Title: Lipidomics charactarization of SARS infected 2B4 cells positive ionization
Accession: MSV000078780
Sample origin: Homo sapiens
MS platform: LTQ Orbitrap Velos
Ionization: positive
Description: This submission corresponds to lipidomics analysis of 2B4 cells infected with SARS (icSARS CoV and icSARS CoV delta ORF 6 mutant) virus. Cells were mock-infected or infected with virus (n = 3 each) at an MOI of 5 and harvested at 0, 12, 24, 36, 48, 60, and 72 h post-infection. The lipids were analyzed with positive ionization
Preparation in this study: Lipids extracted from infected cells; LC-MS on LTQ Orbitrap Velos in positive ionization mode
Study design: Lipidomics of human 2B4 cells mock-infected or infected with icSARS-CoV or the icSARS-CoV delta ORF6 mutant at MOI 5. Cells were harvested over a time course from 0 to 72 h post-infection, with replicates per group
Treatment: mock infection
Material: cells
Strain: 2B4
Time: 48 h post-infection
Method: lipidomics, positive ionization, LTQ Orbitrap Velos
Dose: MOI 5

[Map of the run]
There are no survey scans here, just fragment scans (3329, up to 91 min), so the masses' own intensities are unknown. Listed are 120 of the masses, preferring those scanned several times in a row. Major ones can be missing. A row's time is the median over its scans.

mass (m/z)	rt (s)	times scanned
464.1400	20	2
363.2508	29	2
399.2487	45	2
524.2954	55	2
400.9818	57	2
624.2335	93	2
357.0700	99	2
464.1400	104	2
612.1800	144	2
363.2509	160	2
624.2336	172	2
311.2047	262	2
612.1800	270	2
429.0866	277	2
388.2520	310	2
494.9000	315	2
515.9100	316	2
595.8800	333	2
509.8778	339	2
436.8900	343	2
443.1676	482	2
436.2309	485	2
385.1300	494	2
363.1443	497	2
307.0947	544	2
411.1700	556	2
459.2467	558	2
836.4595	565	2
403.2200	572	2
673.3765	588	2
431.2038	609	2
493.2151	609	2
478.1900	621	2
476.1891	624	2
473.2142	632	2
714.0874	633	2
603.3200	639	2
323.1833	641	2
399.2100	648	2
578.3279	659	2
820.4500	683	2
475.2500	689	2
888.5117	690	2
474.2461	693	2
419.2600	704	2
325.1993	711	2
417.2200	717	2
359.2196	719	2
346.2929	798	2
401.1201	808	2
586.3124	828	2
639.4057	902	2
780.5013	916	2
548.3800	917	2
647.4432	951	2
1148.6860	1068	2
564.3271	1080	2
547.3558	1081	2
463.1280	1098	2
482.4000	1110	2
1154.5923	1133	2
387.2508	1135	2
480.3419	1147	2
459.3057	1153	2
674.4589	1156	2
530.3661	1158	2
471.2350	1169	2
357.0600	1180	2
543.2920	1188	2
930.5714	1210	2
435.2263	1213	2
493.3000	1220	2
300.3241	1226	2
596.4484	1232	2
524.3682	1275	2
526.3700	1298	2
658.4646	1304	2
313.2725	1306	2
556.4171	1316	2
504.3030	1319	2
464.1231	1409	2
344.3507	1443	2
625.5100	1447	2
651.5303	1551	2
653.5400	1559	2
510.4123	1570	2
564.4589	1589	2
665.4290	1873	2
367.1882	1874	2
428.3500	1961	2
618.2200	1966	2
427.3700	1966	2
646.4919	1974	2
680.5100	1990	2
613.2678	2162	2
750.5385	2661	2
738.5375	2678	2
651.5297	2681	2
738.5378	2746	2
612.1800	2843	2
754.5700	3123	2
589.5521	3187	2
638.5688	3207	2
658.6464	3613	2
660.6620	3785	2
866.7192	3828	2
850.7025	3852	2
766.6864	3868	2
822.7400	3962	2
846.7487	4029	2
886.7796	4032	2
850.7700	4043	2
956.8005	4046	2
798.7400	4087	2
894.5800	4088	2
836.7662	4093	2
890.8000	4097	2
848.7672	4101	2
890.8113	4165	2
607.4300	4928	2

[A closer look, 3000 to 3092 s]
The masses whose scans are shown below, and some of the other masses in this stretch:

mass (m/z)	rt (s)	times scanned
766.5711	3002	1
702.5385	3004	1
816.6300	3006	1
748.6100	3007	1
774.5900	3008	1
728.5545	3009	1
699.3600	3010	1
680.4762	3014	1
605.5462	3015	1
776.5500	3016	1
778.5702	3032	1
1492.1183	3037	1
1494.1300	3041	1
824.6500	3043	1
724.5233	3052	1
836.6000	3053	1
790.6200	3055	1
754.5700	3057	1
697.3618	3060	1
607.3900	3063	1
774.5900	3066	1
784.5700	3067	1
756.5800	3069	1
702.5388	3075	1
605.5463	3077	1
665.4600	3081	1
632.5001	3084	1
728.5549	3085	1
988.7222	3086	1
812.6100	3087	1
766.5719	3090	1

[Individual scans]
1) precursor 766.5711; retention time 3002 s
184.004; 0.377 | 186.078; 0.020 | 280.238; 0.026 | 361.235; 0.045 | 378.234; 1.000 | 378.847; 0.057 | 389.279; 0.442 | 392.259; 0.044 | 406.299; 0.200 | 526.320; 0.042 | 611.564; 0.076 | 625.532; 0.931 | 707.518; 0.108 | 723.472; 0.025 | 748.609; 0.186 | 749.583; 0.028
Best ion formula, uncertain: C44H81NO7P+.

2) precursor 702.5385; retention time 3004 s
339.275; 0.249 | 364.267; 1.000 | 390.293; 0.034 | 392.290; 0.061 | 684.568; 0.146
Best ion formula, uncertain: C39H77NO7P+. This scan alone may not settle the call.

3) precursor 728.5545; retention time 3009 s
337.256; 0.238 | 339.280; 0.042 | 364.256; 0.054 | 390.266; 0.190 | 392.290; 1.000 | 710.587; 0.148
Best ion formula, uncertain: C41H79NO7P+.

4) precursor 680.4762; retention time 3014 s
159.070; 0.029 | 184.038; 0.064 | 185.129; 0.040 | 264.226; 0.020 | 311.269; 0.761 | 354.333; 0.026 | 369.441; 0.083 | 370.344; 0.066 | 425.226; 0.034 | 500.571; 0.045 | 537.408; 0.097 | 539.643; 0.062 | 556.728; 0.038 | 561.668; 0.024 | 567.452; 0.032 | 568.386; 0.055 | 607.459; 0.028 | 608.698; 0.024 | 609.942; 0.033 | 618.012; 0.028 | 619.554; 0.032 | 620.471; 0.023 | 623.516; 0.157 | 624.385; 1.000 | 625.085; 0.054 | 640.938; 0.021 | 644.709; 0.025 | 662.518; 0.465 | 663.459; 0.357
Best ion formula, uncertain: C42H67NO4P+. This ion alone may not settle the call. Some main peaks are unassigned, so the spectrum may be mixed.

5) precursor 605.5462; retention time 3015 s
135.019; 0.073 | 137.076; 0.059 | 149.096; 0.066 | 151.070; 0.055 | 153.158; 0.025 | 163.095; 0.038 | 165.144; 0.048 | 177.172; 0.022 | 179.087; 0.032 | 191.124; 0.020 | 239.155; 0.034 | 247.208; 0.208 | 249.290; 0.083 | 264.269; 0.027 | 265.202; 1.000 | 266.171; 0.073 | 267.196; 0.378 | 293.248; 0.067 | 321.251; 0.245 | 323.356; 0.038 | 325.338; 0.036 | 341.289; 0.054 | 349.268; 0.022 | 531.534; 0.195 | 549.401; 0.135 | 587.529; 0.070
Best ion formula, uncertain: C39H73O4+. This scan alone may not settle the call.

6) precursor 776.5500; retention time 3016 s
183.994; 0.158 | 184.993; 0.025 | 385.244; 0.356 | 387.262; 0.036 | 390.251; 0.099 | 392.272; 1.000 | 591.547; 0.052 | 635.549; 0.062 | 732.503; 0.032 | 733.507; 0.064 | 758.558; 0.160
Best ion formula, uncertain: C45H79NO7P+. This scan alone may not settle the call.

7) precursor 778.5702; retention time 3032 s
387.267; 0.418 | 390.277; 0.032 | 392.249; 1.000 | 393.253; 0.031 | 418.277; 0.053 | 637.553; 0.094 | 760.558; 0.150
Precursor loses H2O to 760.558. Likely the lipid PE O-40:6 (C45H80NO7P, [M+H]+). This scan alone may not settle the call.

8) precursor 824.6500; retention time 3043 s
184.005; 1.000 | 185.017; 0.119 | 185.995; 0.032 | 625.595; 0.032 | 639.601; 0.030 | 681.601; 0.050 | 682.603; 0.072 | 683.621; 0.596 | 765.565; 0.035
Best ion formula, uncertain: C48H91NO7P+. This scan alone may not settle the call. Some main peaks are unassigned, so the spectrum may be mixed.

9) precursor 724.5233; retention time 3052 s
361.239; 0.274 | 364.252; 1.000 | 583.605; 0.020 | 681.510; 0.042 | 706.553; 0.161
Best ion formula, uncertain: C41H75NO7P+. Class: Glycerophospholipids.

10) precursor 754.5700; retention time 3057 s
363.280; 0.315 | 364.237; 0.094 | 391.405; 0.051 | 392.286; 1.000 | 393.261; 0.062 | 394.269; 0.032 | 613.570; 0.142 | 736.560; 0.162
Precursor loses H2O to 736.560. The ion is C43H81NO7P+.

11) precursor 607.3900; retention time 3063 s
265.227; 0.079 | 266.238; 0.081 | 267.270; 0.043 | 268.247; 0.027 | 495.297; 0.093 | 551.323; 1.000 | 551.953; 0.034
Best ion formula, uncertain: C38H56O4P+. This scan alone may not settle the call. Some main peaks are unassigned, so the spectrum may be mixed.

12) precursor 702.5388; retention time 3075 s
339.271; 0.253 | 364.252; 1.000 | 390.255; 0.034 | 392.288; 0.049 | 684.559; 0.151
The ion is C39H77NO7P+. Class: Glycerophospholipids. This scan alone may not settle the call.

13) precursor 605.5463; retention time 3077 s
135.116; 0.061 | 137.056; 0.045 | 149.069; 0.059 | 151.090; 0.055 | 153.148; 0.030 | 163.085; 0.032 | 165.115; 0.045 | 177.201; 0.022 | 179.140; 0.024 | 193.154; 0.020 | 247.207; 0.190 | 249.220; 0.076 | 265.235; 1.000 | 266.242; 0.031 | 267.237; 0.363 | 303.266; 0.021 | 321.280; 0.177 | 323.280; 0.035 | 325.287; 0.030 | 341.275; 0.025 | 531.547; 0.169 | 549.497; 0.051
Precursor loses C2H2O3 to 531.547. Best ion formula, uncertain: C39H73O4+.

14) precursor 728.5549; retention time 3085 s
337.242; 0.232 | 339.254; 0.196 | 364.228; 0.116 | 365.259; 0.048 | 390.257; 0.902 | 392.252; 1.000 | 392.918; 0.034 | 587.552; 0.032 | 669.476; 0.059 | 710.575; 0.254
The ion is C41H79NO7P+. This scan alone may not settle the call.

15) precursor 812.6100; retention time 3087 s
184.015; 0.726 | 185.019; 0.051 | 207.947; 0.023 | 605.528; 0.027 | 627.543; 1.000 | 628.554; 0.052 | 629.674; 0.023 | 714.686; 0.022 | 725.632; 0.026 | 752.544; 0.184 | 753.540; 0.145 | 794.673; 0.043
Precursor loses C3H9N to 753.540. Best ion formula, uncertain: C46H87NO8P+.

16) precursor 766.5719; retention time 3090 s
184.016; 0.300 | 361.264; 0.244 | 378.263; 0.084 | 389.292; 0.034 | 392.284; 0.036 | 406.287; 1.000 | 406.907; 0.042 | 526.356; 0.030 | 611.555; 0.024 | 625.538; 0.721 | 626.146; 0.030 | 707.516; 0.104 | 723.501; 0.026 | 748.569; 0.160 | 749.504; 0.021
Best ion formula, uncertain: C44H81NO7P+. This scan alone may not settle the call.

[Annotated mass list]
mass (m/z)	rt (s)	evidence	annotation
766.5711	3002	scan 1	tentatively C44H81NO7P+
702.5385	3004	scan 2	tentatively C39H77NO7P+
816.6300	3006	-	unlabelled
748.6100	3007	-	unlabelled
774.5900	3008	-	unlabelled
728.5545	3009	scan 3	tentatively C41H79NO7P+
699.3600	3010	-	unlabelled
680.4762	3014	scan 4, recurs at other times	tentatively C42H67NO4P+ (the spectrum may be mixed) (perhaps background, or a peak's tail)
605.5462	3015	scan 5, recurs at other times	tentatively C39H73O4+ (perhaps background, or a peak's tail)
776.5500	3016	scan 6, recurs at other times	tentatively C45H79NO7P+ (perhaps background, or a peak's tail)
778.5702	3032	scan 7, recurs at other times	likely PE O-40:6, C45H80NO7P [M+H]+ (perhaps background, or a peak's tail)
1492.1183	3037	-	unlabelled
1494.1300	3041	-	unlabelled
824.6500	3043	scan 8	tentatively C48H91NO7P+ (the spectrum may be mixed)
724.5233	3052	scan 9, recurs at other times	tentatively C41H75NO7P+ (perhaps background, or a peak's tail)
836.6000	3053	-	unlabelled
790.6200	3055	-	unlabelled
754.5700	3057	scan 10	probably C43H81NO7P+
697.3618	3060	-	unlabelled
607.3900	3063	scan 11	tentatively C38H56O4P+ (the spectrum may be mixed)
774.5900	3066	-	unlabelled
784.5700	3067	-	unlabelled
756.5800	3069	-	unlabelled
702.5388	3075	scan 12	probably C39H77NO7P+
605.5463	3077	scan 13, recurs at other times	tentatively C39H73O4+ (perhaps background, or a peak's tail)
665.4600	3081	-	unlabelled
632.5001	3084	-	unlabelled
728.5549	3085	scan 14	probably C41H79NO7P+
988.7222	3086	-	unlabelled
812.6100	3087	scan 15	tentatively C46H87NO8P+
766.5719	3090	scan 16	tentatively C44H81NO7P+